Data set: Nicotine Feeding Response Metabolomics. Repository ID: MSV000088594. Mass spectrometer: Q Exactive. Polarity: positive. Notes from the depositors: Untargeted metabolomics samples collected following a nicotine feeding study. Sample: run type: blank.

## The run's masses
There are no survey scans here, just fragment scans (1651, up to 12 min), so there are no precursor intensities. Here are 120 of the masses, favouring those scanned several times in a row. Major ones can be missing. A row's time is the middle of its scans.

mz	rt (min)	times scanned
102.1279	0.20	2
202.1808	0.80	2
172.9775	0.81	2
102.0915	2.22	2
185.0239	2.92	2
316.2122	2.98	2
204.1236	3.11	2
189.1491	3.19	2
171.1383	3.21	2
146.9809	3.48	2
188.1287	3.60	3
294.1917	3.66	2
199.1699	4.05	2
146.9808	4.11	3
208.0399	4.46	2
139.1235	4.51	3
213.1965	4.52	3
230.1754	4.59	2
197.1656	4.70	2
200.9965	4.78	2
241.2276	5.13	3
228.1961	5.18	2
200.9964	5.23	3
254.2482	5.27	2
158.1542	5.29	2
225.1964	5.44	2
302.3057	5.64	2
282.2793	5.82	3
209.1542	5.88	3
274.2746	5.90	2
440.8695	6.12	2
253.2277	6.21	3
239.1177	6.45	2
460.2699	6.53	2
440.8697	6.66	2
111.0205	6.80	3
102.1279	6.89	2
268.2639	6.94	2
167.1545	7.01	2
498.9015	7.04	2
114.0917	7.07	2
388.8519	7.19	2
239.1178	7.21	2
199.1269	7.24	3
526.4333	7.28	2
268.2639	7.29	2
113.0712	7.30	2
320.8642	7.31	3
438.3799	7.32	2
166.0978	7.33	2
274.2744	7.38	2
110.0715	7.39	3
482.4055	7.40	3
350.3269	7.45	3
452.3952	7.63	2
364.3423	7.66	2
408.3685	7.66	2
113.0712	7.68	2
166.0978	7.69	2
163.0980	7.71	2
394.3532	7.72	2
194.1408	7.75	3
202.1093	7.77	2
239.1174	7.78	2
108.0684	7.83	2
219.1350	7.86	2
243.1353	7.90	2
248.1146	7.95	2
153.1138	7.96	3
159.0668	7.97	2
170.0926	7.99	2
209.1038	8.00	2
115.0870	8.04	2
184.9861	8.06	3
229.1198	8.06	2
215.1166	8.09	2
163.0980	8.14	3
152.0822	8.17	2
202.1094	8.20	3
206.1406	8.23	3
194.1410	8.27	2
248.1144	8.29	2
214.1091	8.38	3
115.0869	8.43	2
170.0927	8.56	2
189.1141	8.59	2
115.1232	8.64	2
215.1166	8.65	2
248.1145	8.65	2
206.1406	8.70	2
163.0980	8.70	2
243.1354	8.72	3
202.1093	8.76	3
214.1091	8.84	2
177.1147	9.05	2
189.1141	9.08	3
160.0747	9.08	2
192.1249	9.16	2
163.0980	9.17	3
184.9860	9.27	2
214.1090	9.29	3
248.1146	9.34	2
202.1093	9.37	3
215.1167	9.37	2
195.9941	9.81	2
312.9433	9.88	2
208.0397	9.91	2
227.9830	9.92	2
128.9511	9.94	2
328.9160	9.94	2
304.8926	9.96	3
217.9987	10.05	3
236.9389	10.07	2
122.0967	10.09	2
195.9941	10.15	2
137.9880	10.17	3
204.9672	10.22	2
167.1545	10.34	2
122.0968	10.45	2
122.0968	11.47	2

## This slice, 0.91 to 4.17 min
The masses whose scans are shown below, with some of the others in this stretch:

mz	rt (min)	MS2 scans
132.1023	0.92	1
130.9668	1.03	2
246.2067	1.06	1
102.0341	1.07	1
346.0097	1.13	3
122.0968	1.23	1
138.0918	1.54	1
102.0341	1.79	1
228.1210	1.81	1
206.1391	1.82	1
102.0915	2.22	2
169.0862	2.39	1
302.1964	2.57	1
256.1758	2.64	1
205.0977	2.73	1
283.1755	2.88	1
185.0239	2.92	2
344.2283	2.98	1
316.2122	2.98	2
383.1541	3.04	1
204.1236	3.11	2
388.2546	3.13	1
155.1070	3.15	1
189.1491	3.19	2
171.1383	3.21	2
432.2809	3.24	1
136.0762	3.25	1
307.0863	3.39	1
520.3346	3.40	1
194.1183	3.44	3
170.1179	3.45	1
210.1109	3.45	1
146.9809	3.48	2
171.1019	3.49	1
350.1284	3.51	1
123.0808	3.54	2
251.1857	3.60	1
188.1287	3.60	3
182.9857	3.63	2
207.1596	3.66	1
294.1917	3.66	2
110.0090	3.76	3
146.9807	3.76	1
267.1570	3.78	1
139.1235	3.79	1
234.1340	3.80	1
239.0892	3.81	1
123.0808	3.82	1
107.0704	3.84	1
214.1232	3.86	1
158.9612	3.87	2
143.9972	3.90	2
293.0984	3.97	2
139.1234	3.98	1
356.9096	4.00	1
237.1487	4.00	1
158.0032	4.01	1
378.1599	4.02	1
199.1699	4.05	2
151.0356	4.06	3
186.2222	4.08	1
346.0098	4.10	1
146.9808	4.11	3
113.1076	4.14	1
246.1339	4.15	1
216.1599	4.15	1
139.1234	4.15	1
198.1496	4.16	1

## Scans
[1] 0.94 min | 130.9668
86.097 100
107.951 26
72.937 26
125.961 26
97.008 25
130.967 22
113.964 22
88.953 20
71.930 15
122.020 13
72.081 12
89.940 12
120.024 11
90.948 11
Likely iron adduct ion: FeC2H5NO2+.

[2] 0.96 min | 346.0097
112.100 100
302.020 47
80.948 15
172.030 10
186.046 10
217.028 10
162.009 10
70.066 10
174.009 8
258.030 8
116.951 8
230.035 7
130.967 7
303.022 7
Precursor loses CO2 to 302.020. Low-mass fragments fit 70.066 C4H8N+.

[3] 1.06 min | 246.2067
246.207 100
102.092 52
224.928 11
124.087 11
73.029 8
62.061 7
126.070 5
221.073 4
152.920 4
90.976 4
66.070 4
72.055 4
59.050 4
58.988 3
The ion is C13H28NO3+. This scan alone may not settle the call.
Peak formulas, by exact mass: 246.207 = C13H28NO3+ (precursor); 102.092 = C5H12NO+; 73.029 = C3H5O2+; 62.061 = C2H8NO+; 59.050 = C3H7O+

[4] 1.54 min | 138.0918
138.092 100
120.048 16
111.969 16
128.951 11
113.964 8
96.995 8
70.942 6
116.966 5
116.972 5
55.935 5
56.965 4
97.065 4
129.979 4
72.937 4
Best ion formula, uncertain: C8H12NO+. The call may need more than this one scan.

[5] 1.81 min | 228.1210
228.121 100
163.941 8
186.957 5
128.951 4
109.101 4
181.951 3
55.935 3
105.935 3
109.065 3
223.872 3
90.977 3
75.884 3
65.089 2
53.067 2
The ion is C9H19NNaO4+. Another ion of the same compound would help confirm this.

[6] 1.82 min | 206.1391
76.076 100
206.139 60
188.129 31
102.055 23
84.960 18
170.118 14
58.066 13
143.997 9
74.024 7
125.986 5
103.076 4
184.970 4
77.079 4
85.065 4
C9H19NO4, seen as [M+H]+. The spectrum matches Dexpanthenol, CC(C)(CO)C(O)C(=O)NCCCO (MSI level 2).
Peak formulas, by exact mass: 206.139 = C9H20NO4+ (precursor); 188.129 = C9H18NO3+ (H2O lost); 170.118 = C9H16NO2+ (2 H2O lost); 103.076 = C5H11O2+ (*C(O)C(C)(C)CO); 102.055 = C4H8NO2+ (*C(=O)NCCCO); 85.065 = C5H9O+; 76.076 = C3H10NO+; 74.024 = C2H4NO2+; 58.066 = C3H8N+

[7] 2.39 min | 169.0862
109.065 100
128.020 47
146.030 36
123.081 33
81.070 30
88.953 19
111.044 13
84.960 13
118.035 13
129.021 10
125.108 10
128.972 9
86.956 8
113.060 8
Ion C9H13O3+, likely [M+H]+ of C9H12O3; structure open.
Peak formulas, by exact mass: 123.081 = C8H11O+ (CH2O2 lost); 113.060 = C6H9O2+ (C3H4O lost); 111.044 = C6H7O2+ (C3H6O lost); 109.065 = C7H9O+ (C2H4O2 lost); 81.070 = C6H9+ (C3H4O3 lost)
Possible structures for C9H12O3 [M+H]+ (probability): 3,5-dimethyl-5-(2-oxopropyl)furan-2-one, CC(=O)CC1(C)C=C(C)C(=O)O1 0.13; 3-methyl-2-(3-oxobutyl)-2H-furan-5-one, CC(=O)CCC1OC(=O)C=C1C 0.08; CC(=O)CCC1=C(C)COC1=O (in silico) 0.07; CC(=O)CC1OC(=O)C(C)=C1C (in silico) 0.03; other 0.69

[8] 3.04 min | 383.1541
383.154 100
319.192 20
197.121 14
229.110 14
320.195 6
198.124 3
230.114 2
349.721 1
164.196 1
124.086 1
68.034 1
Candidate ion formulas, none certain: C20H23N4O2S+ 0.35.

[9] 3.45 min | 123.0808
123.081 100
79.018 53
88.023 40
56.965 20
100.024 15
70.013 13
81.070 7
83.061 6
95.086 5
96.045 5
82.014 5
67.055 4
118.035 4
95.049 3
Ion C8H11O+, likely [M+H]+ of C8H10O; structure open.

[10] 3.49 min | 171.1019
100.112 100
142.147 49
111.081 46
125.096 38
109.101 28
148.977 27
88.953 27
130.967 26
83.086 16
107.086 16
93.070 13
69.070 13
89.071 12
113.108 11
Ion C9H15O3+, likely [M+H]+ of C9H14O3; structure open. Some main peaks are unassigned, so the spectrum may be mixed.

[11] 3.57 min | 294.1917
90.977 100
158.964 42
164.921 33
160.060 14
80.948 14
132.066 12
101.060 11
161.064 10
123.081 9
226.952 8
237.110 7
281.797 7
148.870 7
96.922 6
Reads as inorganic or metal-containing ion.

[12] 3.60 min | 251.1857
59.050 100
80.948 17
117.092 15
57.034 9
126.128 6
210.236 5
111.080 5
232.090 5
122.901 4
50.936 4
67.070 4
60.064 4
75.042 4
Ion C12H27O5+, likely [M+H]+ of C12H26O5; structure open. This scan alone may not settle the call.
Peak formulas, by exact mass: 117.092 = C6H13O2+; 111.080 = C7H11O+; 59.050 = C3H7O+; 57.034 = C3H5O+
Possible structures for C12H26O5 [M+H]+ (probability): Tetrapropylene glycol, CC(O)COC(C)COC(C)COC(C)CO 0.47; CC(O)COC(C)COCC(C)OCC(C)O 0.05; 1-[2-[2-(2-hydroxypropoxy)propoxy]propoxy]propan-2-ol, CC(O)COCC(C)OCC(C)OCC(C)O 0.05; CC(O)COCC(C)OC(C)COCC(C)O 0.04; other 0.39

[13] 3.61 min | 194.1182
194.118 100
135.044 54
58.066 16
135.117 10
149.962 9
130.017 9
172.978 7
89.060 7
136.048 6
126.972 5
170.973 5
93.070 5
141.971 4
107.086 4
Best ion formula, uncertain: C11H16NO2+.
Peak formulas, by exact mass: 194.118 = C11H16NO2+ (precursor); 135.117 = C10H15+ (CHNO2 lost); 135.044 = C8H7O2+ (C3H9N lost); 107.086 = C8H11+ (C3H5NO2 lost); 93.070 = C7H9+; 58.066 = C3H8N+
Possible structures for C11H16NO2 [M]+ (probability): (3-carboxyphenyl)methyl-trimethylazanium, C[N+](C)(C)Cc1cccc(C(=O)O)c1 0.47; (4-carboxyphenyl)methyl-trimethylazanium, C[N+](C)(C)Cc1ccc(C(=O)O)cc1 0.05; other 0.48

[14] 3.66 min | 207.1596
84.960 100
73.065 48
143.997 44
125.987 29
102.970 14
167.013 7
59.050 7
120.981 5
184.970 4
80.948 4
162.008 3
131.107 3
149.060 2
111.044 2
Ion C10H23O4+, likely [M+H]+ of C10H22O4; structure open. Some main peaks are unassigned, so the spectrum may be mixed.

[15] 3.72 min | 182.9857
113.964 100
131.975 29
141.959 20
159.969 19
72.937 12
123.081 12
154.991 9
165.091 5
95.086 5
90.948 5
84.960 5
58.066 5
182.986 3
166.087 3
Reads as inorganic or metal-containing ion.

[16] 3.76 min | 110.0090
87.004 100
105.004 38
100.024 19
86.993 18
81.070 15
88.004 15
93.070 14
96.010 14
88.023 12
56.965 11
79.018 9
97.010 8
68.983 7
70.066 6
Likely magnesium adduct ion: MgC3H4NO2+.

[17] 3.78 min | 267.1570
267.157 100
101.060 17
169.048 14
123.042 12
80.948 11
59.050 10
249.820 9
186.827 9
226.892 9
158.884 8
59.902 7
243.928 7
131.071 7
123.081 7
Best ion formula, uncertain: C13H24NaO4+.
Peak formulas, by exact mass: 267.157 = C13H24NaO4+ (precursor); 169.048 = C6H10NaO4+ (C7H14 lost); 131.071 = C6H11O3+; 123.081 = C8H11O+; 123.042 = C5H8NaO2+; 101.060 = C5H9O2+; 59.050 = C3H7O+
Possible structures for C13H24O4 [M+Na]+ (probability): Diethyl azelate, CCOC(=O)CCCCCCCC(=O)OCC 0.16; 6-heptoxy-6-oxohexanoic acid, CCCCCCCOC(=O)CCCCC(=O)O 0.08; CCCCCCCC(=O)OCCCOC(C)=O (in silico) 0.04; other 0.72

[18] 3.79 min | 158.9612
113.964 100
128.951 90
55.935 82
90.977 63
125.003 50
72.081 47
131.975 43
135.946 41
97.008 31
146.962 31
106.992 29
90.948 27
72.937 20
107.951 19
Reads as inorganic or metal-containing ion.

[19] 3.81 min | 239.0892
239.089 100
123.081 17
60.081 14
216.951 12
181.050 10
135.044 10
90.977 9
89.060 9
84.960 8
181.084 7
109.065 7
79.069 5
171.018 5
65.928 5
Best ion formula, uncertain: C10H16NaO5+. Another ion of the same compound would help confirm this.

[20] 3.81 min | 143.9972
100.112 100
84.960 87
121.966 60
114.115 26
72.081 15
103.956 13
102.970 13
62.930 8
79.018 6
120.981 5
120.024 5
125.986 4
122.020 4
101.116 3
Low-mass fragments fit 79.018 C5H3O+.

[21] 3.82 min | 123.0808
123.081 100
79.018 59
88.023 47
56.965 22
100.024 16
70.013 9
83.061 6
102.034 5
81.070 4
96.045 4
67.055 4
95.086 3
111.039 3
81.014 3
Ion C8H11O+, likely [M+H]+ of C8H10O; structure open.

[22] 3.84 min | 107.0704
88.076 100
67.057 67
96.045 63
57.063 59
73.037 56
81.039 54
Ion C4H11O3+, likely [M+H]+ of C4H10O3; structure open. Some main peaks are unassigned, so the spectrum may be mixed.

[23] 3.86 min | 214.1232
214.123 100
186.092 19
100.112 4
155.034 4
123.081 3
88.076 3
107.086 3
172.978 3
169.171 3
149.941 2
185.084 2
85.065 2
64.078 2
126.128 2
Ion C14H16NO+, likely [M+H]+ of C14H15NO; structure open.
Peak formulas, by exact mass: 214.123 = C14H16NO+ (precursor); 186.092 = C12H12NO+ (C2H4 lost); 185.084 = C12H11NO+•; 123.081 = C8H11O+ (C6H5N lost); 107.086 = C8H11+; 88.076 = C4H10NO+; 85.065 = C5H9O+

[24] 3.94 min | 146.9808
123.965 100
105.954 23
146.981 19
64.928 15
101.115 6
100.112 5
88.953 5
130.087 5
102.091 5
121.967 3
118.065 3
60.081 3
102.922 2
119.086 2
Reads as inorganic or metal-containing ion.

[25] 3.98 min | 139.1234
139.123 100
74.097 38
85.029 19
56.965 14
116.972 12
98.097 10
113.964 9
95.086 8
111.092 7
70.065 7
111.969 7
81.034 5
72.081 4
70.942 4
Best ion formula, uncertain: C8H15N2+. The call may need more than this one scan.
Peak formulas, by exact mass: 139.123 = C8H15N2+ (precursor); 111.092 = C6H11N2+ (C2H4 lost); 98.097 = C6H12N+ (C2H3N lost); 95.086 = C7H11+ (CH4N2 lost); 74.097 = C4H12N+ (C4H3N lost); 72.081 = C4H10N+ (C4H5N lost); 70.065 = C4H8N+ (C4H7N lost)

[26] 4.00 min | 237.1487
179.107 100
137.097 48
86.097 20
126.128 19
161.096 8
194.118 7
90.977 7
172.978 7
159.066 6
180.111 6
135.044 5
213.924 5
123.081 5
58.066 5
Low-mass fragments fit 137.097 C9H13O+, 126.128 C8H16N+, 123.081 C8H11O+, 86.097 C5H12N+.

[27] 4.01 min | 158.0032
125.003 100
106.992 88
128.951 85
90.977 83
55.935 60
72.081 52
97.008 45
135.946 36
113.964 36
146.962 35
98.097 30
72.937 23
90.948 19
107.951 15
Unassigned.

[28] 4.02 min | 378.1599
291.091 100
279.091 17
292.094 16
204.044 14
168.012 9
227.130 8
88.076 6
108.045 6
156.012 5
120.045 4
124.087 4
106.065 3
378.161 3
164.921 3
Best ion formula, uncertain: C17H24N5O3S+.
Peak formulas, by exact mass: 378.161 = C17H24N5O3S+ (precursor); 291.091 = C13H15N4O2S+ (C4H9NO lost); 279.091 = C12H15N4O2S+ (C5H9NO lost); 227.130 = C13H15N4+; 168.012 = C7H6NO2S+; 156.012 = C6H6NO2S+; 120.045 = C7H6NO+; 108.045 = C6H6NO+; 88.076 = C4H10NO+

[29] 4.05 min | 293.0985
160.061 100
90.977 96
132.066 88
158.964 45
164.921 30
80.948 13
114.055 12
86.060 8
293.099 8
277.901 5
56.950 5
Likely EDTA, O=C(O)CN(CCN(CC(=O)O)CC(=O)O)CC(=O)O (C10H16N2O8, [M+H]+). This scan alone may not settle the call.
Peak formulas, by exact mass: 293.099 = C10H17N2O8+ (precursor); 160.061 = C6H10NO4+ (*CCN(CC(=O)O)CC(=O)O); 132.066 = C5H10NO3+; 114.055 = C5H8NO2+; 86.060 = C4H8NO+
Possible structures for C10H16N2O8 [M+H]+ (probability): EDTA, O=C(O)CN(CCN(CC(=O)O)CC(=O)O)CC(=O)O 0.86; other 0.14

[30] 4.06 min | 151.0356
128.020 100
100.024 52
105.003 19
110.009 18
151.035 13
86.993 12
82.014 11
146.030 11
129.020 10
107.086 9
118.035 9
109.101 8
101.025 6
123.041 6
Likely magnesium adduct ion: MgC5H7N2O2+.

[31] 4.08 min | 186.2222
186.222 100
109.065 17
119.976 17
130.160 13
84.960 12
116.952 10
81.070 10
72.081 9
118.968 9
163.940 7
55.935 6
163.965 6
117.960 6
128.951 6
Best ion formula, uncertain: C12H28N+. This scan alone may not settle the call.

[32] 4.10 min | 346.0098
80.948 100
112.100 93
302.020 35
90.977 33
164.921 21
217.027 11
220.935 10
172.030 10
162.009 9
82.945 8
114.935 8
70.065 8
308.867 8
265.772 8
Precursor loses CO2 to 302.020. Low-mass fragments fit 70.065 C4H8N+.

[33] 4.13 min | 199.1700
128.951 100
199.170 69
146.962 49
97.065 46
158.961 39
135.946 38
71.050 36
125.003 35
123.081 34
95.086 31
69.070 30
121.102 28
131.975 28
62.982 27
Ion C12H23O2+, likely [M+H]+ of C12H22O2; structure open. Some main peaks are unassigned, so the spectrum may be mixed.

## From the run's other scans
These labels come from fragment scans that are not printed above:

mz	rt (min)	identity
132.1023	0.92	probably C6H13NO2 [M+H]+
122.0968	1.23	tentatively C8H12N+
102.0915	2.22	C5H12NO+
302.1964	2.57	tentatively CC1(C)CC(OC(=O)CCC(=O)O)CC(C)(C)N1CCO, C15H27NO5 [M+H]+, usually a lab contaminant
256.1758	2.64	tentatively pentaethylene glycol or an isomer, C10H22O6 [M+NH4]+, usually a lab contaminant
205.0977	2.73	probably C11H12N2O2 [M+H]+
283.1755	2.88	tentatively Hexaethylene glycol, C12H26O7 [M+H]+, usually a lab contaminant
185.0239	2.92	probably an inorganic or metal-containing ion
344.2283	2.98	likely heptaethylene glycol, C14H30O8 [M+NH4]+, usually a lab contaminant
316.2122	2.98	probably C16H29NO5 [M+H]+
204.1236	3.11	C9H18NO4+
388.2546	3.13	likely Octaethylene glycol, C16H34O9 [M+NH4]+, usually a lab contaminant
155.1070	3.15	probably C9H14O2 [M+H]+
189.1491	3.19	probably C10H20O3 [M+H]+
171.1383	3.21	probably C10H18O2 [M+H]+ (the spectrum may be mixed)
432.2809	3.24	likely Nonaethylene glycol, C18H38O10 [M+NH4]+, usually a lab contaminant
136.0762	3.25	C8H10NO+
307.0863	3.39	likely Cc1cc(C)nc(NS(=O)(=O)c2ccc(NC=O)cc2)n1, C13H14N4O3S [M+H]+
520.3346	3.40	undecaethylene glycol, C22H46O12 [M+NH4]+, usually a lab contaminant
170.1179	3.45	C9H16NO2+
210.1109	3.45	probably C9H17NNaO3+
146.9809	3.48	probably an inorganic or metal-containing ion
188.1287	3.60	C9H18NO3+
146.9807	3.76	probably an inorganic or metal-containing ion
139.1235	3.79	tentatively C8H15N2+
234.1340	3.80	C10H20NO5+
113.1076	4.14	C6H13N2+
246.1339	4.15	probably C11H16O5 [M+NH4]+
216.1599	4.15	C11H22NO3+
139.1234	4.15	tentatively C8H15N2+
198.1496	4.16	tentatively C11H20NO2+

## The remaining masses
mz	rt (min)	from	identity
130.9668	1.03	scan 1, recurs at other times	probably an iron adduct ion (perhaps background, or a peak's tail)
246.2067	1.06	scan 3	probably C13H28NO3+
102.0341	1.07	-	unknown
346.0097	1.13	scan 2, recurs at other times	unknown (perhaps background, or a peak's tail)
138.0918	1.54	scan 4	tentatively C8H12NO+
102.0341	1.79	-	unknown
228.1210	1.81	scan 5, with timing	probably [M+Na]+ of the molecule that gives 206.1391 (putatively Dexpanthenol)
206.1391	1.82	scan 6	putatively Dexpanthenol, C9H19NO4 [M+H]+
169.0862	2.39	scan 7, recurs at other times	probably C9H12O3 [M+H]+ (perhaps background, or a peak's tail)
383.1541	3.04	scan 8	unknown
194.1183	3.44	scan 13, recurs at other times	tentatively C11H16NO2+ (perhaps background, or a peak's tail)
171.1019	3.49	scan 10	probably C9H14O3 [M+H]+ (the spectrum may be mixed)
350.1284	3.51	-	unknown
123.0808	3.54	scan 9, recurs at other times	probably C8H10O [M+H]+ (perhaps background, or a peak's tail)
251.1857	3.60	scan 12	probably C12H26O5 [M+H]+
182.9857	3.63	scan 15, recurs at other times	probably an inorganic or metal-containing ion (perhaps background, or a peak's tail)
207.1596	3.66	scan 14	probably C10H22O4 [M+H]+ (the spectrum may be mixed)
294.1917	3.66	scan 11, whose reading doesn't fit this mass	unknown
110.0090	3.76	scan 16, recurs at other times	probably a magnesium adduct ion (perhaps background, or a peak's tail)
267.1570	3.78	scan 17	tentatively C13H24NaO4+
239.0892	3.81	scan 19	tentatively C10H16NaO5+
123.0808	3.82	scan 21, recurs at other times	probably C8H10O [M+H]+ (perhaps background, or a peak's tail)
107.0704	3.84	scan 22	probably C4H10O3 [M+H]+ (the spectrum may be mixed)
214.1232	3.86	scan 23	probably C14H15NO [M+H]+
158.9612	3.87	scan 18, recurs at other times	probably an inorganic or metal-containing ion (perhaps background, or a peak's tail)
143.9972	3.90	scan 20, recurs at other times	unknown (perhaps background, or a peak's tail)
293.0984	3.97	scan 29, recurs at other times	likely EDTA, C10H16N2O8 [M+H]+, usually a lab contaminant (perhaps background, or a peak's tail)
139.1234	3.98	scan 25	tentatively C8H15N2+
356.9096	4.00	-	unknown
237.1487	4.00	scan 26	unknown
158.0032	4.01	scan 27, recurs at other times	unknown (perhaps background, or a peak's tail)
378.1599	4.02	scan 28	tentatively C17H24N5O3S+
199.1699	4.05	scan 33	probably C12H22O2 [M+H]+ (the spectrum may be mixed)
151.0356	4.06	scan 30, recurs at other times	probably a magnesium adduct ion (perhaps background, or a peak's tail)
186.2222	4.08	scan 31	tentatively C12H28N+
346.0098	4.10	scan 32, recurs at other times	unknown (perhaps background, or a peak's tail)
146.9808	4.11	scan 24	probably an inorganic or metal-containing ion

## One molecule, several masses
- At 1.82 min, 2 masses probably come from one molecule, putatively Dexpanthenol (C9H19NO4): 206.1391 [M+H]+ and 228.1210 [M+Na]+.